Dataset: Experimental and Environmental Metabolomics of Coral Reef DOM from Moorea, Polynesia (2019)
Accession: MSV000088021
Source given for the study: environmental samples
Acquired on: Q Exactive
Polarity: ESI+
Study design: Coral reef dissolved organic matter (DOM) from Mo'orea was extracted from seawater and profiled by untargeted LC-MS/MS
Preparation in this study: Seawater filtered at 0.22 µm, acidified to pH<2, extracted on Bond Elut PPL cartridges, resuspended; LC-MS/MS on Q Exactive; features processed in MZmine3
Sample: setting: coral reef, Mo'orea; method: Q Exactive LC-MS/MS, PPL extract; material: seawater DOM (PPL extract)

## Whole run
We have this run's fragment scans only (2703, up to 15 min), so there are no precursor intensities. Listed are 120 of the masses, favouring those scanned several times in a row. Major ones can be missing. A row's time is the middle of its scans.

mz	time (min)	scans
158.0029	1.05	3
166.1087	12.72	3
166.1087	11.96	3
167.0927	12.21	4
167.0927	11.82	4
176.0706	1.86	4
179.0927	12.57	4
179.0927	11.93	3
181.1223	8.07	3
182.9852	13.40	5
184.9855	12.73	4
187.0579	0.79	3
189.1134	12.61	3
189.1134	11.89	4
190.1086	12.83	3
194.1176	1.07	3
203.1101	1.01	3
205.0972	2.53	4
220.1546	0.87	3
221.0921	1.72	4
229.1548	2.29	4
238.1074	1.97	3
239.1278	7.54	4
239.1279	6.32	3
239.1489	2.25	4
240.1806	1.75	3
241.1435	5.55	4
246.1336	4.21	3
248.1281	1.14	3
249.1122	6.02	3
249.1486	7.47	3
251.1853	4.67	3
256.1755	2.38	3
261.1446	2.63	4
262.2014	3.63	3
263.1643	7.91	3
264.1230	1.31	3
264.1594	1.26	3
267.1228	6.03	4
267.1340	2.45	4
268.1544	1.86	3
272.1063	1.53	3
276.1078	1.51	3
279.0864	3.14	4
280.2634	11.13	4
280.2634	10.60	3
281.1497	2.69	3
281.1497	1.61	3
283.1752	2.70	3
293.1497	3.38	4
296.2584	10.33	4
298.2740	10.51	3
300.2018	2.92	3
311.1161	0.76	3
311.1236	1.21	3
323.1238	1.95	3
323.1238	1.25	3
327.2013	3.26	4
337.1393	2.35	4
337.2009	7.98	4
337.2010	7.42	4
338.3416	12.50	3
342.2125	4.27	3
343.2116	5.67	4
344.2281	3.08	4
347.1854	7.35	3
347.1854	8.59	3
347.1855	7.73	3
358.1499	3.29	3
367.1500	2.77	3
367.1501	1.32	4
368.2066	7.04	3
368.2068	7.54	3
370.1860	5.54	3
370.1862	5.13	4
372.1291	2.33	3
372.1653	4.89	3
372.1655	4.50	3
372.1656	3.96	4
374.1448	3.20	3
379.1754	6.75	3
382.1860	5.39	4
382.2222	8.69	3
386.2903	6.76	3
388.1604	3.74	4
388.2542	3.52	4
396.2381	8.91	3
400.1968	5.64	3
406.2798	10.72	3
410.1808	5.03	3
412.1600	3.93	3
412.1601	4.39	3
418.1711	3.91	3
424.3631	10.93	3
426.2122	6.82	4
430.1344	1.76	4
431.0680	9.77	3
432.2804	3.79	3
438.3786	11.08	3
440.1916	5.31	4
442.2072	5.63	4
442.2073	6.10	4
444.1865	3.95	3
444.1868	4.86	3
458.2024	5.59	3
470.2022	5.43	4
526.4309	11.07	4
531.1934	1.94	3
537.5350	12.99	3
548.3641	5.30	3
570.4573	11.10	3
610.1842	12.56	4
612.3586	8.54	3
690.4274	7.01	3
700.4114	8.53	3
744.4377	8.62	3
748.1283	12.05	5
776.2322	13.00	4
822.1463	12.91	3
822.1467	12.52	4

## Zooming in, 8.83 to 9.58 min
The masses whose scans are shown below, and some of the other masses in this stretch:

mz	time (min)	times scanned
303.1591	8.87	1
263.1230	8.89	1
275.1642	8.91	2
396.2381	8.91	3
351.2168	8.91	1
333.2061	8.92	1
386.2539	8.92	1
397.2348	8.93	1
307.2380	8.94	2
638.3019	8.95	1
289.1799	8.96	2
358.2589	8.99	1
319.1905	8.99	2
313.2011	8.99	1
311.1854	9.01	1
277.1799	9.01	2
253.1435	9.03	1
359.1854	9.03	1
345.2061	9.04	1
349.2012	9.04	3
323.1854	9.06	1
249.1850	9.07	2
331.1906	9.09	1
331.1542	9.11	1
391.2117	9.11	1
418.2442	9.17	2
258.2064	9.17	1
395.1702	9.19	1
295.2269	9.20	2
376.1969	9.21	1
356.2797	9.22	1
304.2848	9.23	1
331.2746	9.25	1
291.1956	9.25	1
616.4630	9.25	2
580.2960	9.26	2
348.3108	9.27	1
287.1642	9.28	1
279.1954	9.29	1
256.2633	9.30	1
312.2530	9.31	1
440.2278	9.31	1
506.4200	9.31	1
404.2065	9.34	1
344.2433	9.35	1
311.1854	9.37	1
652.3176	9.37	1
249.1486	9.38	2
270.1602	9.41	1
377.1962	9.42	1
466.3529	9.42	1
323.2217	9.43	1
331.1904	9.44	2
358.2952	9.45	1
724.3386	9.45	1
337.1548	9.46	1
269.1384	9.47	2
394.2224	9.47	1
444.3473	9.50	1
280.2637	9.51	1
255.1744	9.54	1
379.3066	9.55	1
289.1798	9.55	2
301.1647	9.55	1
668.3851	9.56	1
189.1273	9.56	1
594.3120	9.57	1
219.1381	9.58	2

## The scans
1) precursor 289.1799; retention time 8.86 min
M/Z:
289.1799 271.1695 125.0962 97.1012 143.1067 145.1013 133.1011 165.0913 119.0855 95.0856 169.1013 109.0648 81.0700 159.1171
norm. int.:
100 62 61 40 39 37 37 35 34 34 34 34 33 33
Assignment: Composition C18H25O3+; not identified further. (p = 0.99).
Fragment ions: 289.1799: precursor | 271.1695: C18H23O2+ (loss of H2O) | 169.1013: C13H13+ | 165.0913: C10H13O2+ | 159.1171: C12H15+ | 145.1013: C11H13+ | 143.1067: C8H15O2+ | 133.1011: C10H13+ | 125.0962: C8H13O+ | 119.0855: C9H11+ | 109.0648: C7H9O+ | 97.1012: C7H13+ | 95.0856: C7H11+ | 81.0700: C6H9+

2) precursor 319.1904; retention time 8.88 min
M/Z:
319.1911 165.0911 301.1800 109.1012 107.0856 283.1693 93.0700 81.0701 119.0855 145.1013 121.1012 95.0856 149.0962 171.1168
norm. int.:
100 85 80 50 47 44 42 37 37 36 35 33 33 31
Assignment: Composition C19H27O4+; not identified further. (p = 1.00).
Fragment ions: 319.1911: precursor | 301.1800: C19H25O3+ (loss of H2O) | 283.1693: C19H23O2+ (loss of 2 H2O) | 171.1168: C13H15+ | 165.0911: C10H13O2+ | 149.0962: C10H13O+ | 145.1013: C11H13+ | 121.1012: C9H13+ | 119.0855: C9H11+ | 109.1012: C8H13+ | 107.0856: C8H11+ | 95.0856: C7H11+ | 93.0700: C7H9+ | 81.0701: C6H9+

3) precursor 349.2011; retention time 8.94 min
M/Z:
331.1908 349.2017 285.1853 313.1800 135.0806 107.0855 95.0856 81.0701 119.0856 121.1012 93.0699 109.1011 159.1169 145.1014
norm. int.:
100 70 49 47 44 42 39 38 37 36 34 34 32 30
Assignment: Likely formula C20H28O5 ([M+H]+, ion C20H29O5+). (p = 0.86).
Fragment ions: 349.2017: precursor | 331.1908: C20H27O4+ (loss of H2O) | 313.1800: C20H25O3+ (loss of 2 H2O) | 285.1853: C19H25O2+ (loss of CH2O2 + H2O) | 159.1169: C12H15+ | 145.1014: C11H13+ | 135.0806: C9H11O+ | 121.1012: C9H13+ | 119.0856: C9H11+ | 109.1011: C8H13+ | 107.0855: C8H11+ | 95.0856: C7H11+ | 93.0699: C7H9+ | 81.0701: C6H9+

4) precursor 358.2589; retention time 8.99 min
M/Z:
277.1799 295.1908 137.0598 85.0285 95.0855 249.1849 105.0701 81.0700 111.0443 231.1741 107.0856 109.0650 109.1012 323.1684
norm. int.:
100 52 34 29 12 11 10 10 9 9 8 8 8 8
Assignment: Likely formula C19H32O5 ([M+NH4]+, ion C19H36NO5+). (p = 0.93).
Fragment ions: 295.1908: C17H27O4+ | 277.1799: C17H25O3+ | 249.1849: C16H25O2+ | 231.1741: C16H23O+ | 137.0598: C8H9O2+ | 111.0443: C6H7O2+ | 109.1012: C8H13+ | 109.0650: C7H9O+ | 107.0856: C8H11+ | 105.0701: C8H9+ | 95.0855: C7H11+ | 85.0285: C4H5O2+ | 81.0700: C6H9+
Ranked candidates for C19H32O5 [M+NH4]+: COC(=O)CCCCCCCCCCC1(OC)OC(=O)C(C)=C1C (0.26) | other (0.74)

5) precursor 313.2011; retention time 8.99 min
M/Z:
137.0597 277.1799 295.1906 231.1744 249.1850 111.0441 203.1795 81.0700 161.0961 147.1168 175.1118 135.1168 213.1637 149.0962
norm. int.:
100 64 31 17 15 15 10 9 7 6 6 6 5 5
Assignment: Composition C17H29O5+; not identified further. (p = 0.99).
Fragment ions: 295.1906: C17H27O4+ (loss of H2O) | 277.1799: C17H25O3+ (loss of 2 H2O) | 249.1850: C16H25O2+ (loss of CH2O2 + H2O) | 231.1744: C16H23O+ | 213.1637: C16H21+ | 203.1795: C15H23+ | 161.0961: C11H13O+ | 149.0962: C10H13O+ | 147.1168: C11H15+ | 137.0597: C8H9O2+ | 135.1168: C10H15+ | 111.0441: C6H7O2+ | 81.0700: C6H9+

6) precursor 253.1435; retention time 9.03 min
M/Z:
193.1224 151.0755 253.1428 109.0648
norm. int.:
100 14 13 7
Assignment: Likely formula C14H20O4 ([M+H]+, ion C14H21O4+). (p = 0.73).
Fragment ions: 253.1428: precursor | 193.1224: C12H17O2+ (loss of C2H4O2) | 151.0755: C9H11O2+ | 109.0648: C7H9O+

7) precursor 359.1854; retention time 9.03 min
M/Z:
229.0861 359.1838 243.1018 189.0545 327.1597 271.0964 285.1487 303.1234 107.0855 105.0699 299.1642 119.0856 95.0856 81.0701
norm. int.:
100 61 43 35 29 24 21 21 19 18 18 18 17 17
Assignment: Composition C21H27O5+; not identified further. (p = 1.00).
Fragment ions: 359.1838: precursor | 327.1597: C20H23O4+ (loss of CH4O) | 303.1234: C17H19O5+ (loss of C4H8) | 299.1642: C19H23O3+ (loss of C2H4O2) | 285.1487: C18H21O3+ (loss of C3H6O2) | 271.0964: C16H15O4+ (loss of C5H12O) | 243.1018: C15H15O3+ | 229.0861: C14H13O3+ | 189.0545: C11H9O3+ | 119.0856: C9H11+ | 107.0855: C8H11+ | 105.0699: C8H9+ | 95.0856: C7H11+ | 81.0701: C6H9+

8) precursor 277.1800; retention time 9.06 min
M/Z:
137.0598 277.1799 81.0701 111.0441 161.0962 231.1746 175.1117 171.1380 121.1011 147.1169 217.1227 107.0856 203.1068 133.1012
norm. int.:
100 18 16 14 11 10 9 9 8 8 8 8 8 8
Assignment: Composition C17H25O3+; not identified further. (p = 1.00).
Fragment ions: 277.1799: precursor | 231.1746: C16H23O+ (loss of CH2O2) | 217.1227: C14H17O2+ (loss of C3H8O) | 203.1068: C13H15O2+ (loss of C4H10O) | 175.1117: C12H15O+ | 171.1380: C10H19O2+ | 161.0962: C11H13O+ | 147.1169: C11H15+ | 137.0598: C8H9O2+ | 133.1012: C10H13+ | 121.1011: C9H13+ | 111.0441: C6H7O2+ | 107.0856: C8H11+ | 81.0701: C6H9+

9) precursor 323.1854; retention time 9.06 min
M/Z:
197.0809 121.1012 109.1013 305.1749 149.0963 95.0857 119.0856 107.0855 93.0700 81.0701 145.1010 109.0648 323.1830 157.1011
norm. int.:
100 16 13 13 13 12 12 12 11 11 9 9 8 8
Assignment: Likely formula C18H26O5 ([M+H]+, ion C18H27O5+). (p = 0.84).
Fragment ions: 323.1830: precursor | 305.1749: C18H25O4+ (loss of H2O) | 197.0809: C10H13O4+ | 157.1011: C12H13+ | 149.0963: C10H13O+ | 145.1010: C11H13+ | 121.1012: C9H13+ | 119.0856: C9H11+ | 109.1013: C8H13+ | 109.0648: C7H9O+ | 107.0855: C8H11+ | 95.0857: C7H11+ | 93.0700: C7H9+ | 81.0701: C6H9+
Ranked candidates for C18H26O5 [M+H]+: COC1=C(OC)C(=O)C(CCCCCCCCC=O)=C(C)C1=O (0.07) | C=C(C)C(O)CCC(C)=CCc1oc(OC)c(OC)c(=O)c1C (0.05) | COc1c(O)c(C)c(CC=C(C)CCCC(C)=O)c(O)c1OC (in silico) (0.03) | other (0.85)

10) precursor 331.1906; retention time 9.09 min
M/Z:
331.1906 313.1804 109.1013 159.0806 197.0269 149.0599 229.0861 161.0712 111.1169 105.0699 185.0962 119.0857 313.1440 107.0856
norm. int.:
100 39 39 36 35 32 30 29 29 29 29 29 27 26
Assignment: Composition C20H27O4+; not identified further. (p = 0.99).
Fragment ions: 331.1906: precursor | 313.1804: C20H25O3+ (loss of H2O) | 229.0861: C14H13O3+ | 185.0962: C13H13O+ | 159.0806: C11H11O+ | 149.0599: C9H9O2+ | 119.0857: C9H11+ | 111.1169: C8H15+ | 109.1013: C8H13+ | 107.0856: C8H11+ | 105.0699: C8H9+

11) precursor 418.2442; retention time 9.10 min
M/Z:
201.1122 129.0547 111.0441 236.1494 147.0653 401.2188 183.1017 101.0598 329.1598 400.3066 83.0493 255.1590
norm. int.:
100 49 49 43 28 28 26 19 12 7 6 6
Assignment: Composition C20H36NO8+; not identified further. (p = 1.00).
Fragment ions: 329.1598: C16H25O7+ (loss of C4H11NO) | 255.1590: C14H23O4+ | 236.1494: C10H22NO5+ | 201.1122: C10H17O4+ | 183.1017: C10H15O3+ | 147.0653: C6H11O4+ | 129.0547: C6H9O3+ | 111.0441: C6H7O2+ | 101.0598: C5H9O2+ | 83.0493: C5H7O+

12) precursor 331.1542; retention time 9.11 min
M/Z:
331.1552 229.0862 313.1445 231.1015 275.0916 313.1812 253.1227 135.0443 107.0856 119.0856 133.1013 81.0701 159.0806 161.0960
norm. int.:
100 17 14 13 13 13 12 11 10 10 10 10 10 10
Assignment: Composition C19H23O5+; not identified further. (p = 1.00).
Fragment ions: 331.1552: precursor | 313.1445: C19H21O4+ (loss of H2O) | 275.0916: C15H15O5+ (loss of C4H8) | 253.1227: C17H17O2+ (loss of C2H6O3) | 231.1015: C14H15O3+ | 229.0862: C14H13O3+ | 161.0960: C11H13O+ | 159.0806: C11H11O+ | 135.0443: C8H7O2+ | 133.1013: C10H13+ | 119.0856: C9H11+ | 107.0856: C8H11+ | 81.0701: C6H9+

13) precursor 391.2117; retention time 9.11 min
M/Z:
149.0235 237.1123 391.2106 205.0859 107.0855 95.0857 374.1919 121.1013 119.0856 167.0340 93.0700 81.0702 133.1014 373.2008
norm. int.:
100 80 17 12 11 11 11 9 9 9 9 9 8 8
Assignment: Composition C22H31O6+; not identified further. (p = 1.00).
Fragment ions: 391.2106: precursor | 373.2008: C22H29O5+ (loss of H2O) | 237.1123: C13H17O4+ | 205.0859: C12H13O3+ | 167.0340: C8H7O4+ | 149.0235: C8H5O3+ | 133.1014: C10H13+ | 121.1013: C9H13+ | 119.0856: C9H11+ | 107.0855: C8H11+ | 95.0857: C7H11+ | 93.0700: C7H9+ | 81.0702: C6H9+

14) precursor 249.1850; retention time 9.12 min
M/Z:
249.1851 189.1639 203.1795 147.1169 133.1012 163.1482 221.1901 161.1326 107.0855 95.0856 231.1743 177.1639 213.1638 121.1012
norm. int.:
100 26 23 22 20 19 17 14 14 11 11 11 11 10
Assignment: Composition C16H25O2+; not identified further. (p = 1.00).
Fragment ions: 249.1851: precursor | 231.1743: C16H23O+ (loss of H2O) | 221.1901: C15H25O+ (loss of CO) | 213.1638: C16H21+ (loss of 2 H2O) | 203.1795: C15H23+ (loss of CH2O2) | 189.1639: C14H21+ (loss of C2H4O2) | 177.1639: C13H21+ (loss of C3H4O2) | 163.1482: C12H19+ (loss of C4H6O2) | 161.1326: C12H17+ (loss of C4H8O2) | 147.1169: C11H15+ | 133.1012: C10H13+ | 121.1012: C9H13+ | 107.0855: C8H11+ | 95.0856: C7H11+

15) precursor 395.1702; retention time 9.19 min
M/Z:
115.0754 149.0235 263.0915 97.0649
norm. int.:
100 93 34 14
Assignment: Likely formula C20H26O8 ([M+H]+, ion C20H27O8+). (p = 0.92).
Fragment ions: 263.0915: C14H15O5+ | 149.0235: C8H5O3+ | 115.0754: C6H11O2+ | 97.0649: C6H9O+
Ranked candidates for C20H26O8 [M+H]+: 6-[2-(5-carboxypentoxycarbonyl)benzoyl]oxyhexanoic acid, O=C(O)CCCCCOC(=O)c1ccccc1C(=O)OCCCCCC(=O)O (0.11) | CC1(C)OCC(COC(=O)c2ccccc2C(=O)OCC2COC(C)(C)O2)O1 (0.08) | other (0.81)

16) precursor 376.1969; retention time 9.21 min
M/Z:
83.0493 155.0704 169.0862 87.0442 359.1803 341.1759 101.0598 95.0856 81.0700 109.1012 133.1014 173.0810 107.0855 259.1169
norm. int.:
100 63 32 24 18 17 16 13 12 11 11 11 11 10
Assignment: Likely formula C17H26O8 ([M+NH4]+, ion C17H30NO8+). (p = 0.97).
Fragment ions: 259.1169: C12H19O6+ | 173.0810: C8H13O4+ | 169.0862: C9H13O3+ | 155.0704: C8H11O3+ | 133.1014: C10H13+ | 109.1012: C8H13+ | 107.0855: C8H11+ | 101.0598: C5H9O2+ | 95.0856: C7H11+ | 87.0442: C4H7O2+ | 83.0493: C5H7O+ | 81.0700: C6H9+

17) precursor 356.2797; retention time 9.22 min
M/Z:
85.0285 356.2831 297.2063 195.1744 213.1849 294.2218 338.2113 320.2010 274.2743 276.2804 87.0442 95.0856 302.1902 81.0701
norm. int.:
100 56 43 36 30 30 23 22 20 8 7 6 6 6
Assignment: Lipid: CAR 13:1 (C20H37NO4, [M+H]+).
Fragment ions: 356.2831: precursor | 297.2063: C17H29O4+ (loss of C3H9N) | 274.2743: C16H36NO2+ (loss of C4H2O2) | 213.1849: C13H25O2+ | 195.1744: C13H23O+ | 95.0856: C7H11+ | 87.0442: C4H7O2+ | 85.0285: C4H5O2+ | 81.0701: C6H9+

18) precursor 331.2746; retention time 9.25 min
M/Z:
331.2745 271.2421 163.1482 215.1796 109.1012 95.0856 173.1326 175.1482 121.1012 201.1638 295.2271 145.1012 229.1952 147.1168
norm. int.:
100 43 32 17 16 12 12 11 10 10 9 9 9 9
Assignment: Ion formula probably C21H35N2O+. This ion alone may not settle the call. (p = 0.58).
Fragment ions: 331.2745: precursor | 271.2421: C20H31+ (loss of CH4N2O) | 229.1952: C17H25+ | 215.1796: C16H23+ | 201.1638: C15H21+ | 175.1482: C13H19+ | 173.1326: C13H17+ | 163.1482: C12H19+ | 147.1168: C11H15+ | 145.1012: C11H13+ | 121.1012: C9H13+ | 109.1012: C8H13+ | 95.0856: C7H11+

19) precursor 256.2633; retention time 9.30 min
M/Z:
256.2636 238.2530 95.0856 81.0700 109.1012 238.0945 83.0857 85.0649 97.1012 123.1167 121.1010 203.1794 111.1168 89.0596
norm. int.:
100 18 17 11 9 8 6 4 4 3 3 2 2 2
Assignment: Composition C16H34NO+; not identified further. (p = 1.00).
Fragment ions: 256.2636: precursor | 238.2530: C16H32N+ (loss of H2O) | 123.1167: C9H15+ | 121.1010: C9H13+ | 111.1168: C8H15+ | 109.1012: C8H13+ | 97.1012: C7H13+ | 95.0856: C7H11+ | 85.0649: C5H9O+ | 83.0857: C6H11+ | 81.0700: C6H9+

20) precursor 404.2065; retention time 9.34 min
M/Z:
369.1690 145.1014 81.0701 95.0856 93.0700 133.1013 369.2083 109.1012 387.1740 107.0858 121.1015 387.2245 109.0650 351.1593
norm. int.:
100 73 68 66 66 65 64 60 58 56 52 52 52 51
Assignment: Ion formula probably C22H30NO6+. (p = 0.82).
Fragment ions: 369.1690: C22H25O5+ (loss of H2O + NH3) | 351.1593: C22H23O4+ (loss of 2 H2O + NH3) | 145.1014: C11H13+ | 133.1013: C10H13+ | 121.1015: C9H13+ | 109.1012: C8H13+ | 109.0650: C7H9O+ | 107.0858: C8H11+ | 95.0856: C7H11+ | 93.0700: C7H9+ | 81.0701: C6H9+

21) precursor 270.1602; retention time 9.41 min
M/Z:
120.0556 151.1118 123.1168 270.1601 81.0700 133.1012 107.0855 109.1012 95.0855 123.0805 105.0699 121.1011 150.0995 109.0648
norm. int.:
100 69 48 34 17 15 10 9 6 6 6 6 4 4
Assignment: Likely formula C16H19N3O ([M+H]+, ion C16H20N3O+). (p = 0.85).
Fragment ions: 270.1601: precursor | 151.1118: C10H15O+ | 133.1012: C10H13+ | 123.1168: C9H15+ | 123.0805: C8H11O+ | 121.1011: C9H13+ | 120.0556: C6H6N3+ | 109.1012: C8H13+ | 109.0648: C7H9O+ | 107.0855: C8H11+ | 105.0699: C8H9+ | 95.0855: C7H11+ | 81.0700: C6H9+

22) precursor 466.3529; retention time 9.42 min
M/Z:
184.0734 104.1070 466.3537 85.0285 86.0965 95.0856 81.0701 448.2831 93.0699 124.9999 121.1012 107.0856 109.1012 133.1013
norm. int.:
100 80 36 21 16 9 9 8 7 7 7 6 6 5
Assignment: Fragments with one fitting formula: 133.1013 C10H13+, 121.1012 C9H13+, 109.1012 C8H13+, 107.0856 C8H11+, 104.1070 C5H14NO+, 95.0856 C7H11+, 93.0699 C7H9+, 86.0965 C5H12N+, 85.0285 C4H5O2+, 81.0701 C6H9+.

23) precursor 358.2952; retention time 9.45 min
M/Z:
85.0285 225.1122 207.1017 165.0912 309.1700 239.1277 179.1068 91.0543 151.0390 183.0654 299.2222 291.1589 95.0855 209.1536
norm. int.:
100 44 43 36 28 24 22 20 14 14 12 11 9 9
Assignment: Precursor loses C3H9N to 299.2222. Fragments with one fitting formula: 95.0855 C7H11+, 91.0543 C7H7+, 85.0285 C4H5O2+.

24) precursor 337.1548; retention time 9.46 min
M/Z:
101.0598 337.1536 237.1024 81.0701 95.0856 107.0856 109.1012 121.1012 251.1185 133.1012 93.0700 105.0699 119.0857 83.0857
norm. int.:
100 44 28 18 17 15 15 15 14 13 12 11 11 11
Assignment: Tentative formulas, best first: C20H21N2O3+ 0.75. Top candidate: [M+H]+ of C20H20N2O3. Assuming C20H21N2O3+: fragments: 251.1185 C16H15N2O+, 237.1024 C15H13N2O+, 133.1012 C10H13+, 121.1012 C9H13+, 119.0857 C9H11+, 109.1012 C8H13+, 107.0856 C8H11+, 105.0699 C8H9+, 101.0598 C5H9O2+, 95.0856 C7H11+, 93.0700 C7H9+, 83.0857 C6H11+, 81.0701 C6H9+.

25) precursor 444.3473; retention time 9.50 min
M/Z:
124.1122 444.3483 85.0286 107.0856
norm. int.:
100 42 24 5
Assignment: Formula C28H45NO3 ([M+H]+), rings plus double bonds: 7. No structure assigned.
Fragment ions: 444.3483: precursor | 124.1122: C8H14N+ | 107.0856: C8H11+ | 85.0286: C4H5O2+

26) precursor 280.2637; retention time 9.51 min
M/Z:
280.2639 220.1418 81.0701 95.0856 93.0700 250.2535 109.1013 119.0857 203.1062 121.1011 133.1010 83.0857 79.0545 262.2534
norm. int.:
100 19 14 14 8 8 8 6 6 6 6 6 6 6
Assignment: Ion formula probably C18H34NO+. (p = 0.72).
Fragment ions: 280.2639: precursor | 262.2534: C18H32N+ (loss of H2O) | 250.2535: C17H32N+ (loss of CH2O) | 133.1010: C10H13+ | 121.1011: C9H13+ | 119.0857: C9H11+ | 109.1013: C8H13+ | 95.0856: C7H11+ | 93.0700: C7H9+ | 83.0857: C6H11+ | 81.0701: C6H9+ | 79.0545: C6H7+

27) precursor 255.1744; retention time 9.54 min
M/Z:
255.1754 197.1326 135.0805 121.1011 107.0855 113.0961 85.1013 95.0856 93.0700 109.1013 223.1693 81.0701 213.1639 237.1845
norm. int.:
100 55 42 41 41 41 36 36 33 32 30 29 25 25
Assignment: Ion formula probably C18H23O+. (p = 0.63).
Fragment ions: 255.1754: precursor | 213.1639: C16H21+ (loss of C2H2O) | 197.1326: C15H17+ (loss of C3H6O) | 135.0805: C9H11O+ | 121.1011: C9H13+ | 113.0961: C7H13O+ | 109.1013: C8H13+ | 107.0855: C8H11+ | 95.0856: C7H11+ | 93.0700: C7H9+ | 85.1013: C6H13+ | 81.0701: C6H9+

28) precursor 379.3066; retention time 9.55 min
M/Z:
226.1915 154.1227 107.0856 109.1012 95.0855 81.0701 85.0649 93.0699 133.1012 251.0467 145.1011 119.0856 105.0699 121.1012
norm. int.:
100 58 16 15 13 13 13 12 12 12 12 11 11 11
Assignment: Fragments with one fitting formula: 154.1227 C9H16NO+, 145.1011 C11H13+, 133.1012 C10H13+, 121.1012 C9H13+, 119.0856 C9H11+, 109.1012 C8H13+, 107.0856 C8H11+, 105.0699 C8H9+, 95.0855 C7H11+, 93.0699 C7H9+, 85.0649 C5H9O+, 81.0701 C6H9+. Tentative formulas, best first: C21H39N4O2+ 0.38.

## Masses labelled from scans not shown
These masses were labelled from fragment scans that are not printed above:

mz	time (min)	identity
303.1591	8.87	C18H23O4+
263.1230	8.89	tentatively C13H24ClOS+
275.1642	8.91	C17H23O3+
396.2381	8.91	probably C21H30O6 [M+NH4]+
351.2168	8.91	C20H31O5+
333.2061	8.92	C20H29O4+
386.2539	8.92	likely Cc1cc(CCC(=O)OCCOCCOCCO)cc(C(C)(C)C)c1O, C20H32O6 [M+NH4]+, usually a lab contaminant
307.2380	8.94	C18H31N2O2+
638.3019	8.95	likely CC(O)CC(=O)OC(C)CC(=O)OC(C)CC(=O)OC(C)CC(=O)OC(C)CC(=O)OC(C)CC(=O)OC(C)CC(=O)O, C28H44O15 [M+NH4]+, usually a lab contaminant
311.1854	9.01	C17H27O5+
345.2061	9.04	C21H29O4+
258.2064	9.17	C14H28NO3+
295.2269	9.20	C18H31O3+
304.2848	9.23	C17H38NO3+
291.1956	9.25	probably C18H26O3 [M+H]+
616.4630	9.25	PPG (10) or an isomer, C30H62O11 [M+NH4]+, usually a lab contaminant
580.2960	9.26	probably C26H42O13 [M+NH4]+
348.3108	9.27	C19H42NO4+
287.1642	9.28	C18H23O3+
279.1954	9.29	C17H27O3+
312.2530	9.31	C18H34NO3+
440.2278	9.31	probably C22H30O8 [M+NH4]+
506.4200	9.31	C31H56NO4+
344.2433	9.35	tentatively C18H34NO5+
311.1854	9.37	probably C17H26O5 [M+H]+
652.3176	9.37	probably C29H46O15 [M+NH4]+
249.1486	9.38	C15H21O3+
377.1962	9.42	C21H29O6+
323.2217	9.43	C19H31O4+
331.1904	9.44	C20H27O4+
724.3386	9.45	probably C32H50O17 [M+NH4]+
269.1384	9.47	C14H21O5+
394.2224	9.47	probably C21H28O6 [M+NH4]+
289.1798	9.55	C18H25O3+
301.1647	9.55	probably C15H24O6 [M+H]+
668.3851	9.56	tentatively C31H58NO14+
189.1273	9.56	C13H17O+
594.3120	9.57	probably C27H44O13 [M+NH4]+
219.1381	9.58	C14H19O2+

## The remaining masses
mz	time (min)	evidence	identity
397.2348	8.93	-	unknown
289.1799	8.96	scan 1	C18H25O3+
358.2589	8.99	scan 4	probably C19H32O5 [M+NH4]+
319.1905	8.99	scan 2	C19H27O4+
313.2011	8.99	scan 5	C17H29O5+
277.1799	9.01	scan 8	C17H25O3+
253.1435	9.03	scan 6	probably C14H20O4 [M+H]+
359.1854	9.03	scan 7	C21H27O5+
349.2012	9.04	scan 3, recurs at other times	probably C20H28O5 [M+H]+ (perhaps background, or a peak's tail)
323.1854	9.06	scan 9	probably C18H26O5 [M+H]+
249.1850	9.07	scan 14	C16H25O2+
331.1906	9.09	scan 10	C20H27O4+
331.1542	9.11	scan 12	C19H23O5+
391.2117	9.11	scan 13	C22H31O6+
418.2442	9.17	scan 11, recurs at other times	C20H36NO8+ (perhaps background, or a peak's tail)
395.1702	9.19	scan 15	probably C20H26O8 [M+H]+
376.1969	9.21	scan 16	probably C17H26O8 [M+NH4]+
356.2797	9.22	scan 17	CAR 13:1, C20H37NO4 [M+H]+
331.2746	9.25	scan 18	tentatively C21H35N2O+
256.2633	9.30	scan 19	C16H34NO+
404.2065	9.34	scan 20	tentatively C22H30NO6+
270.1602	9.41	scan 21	probably C16H19N3O [M+H]+
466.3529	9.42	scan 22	unknown
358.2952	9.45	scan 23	unknown
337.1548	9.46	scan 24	unknown
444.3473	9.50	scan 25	probably C28H45NO3 [M+H]+
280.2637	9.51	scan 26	tentatively C18H34NO+
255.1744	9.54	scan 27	tentatively C18H23O+
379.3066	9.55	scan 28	unknown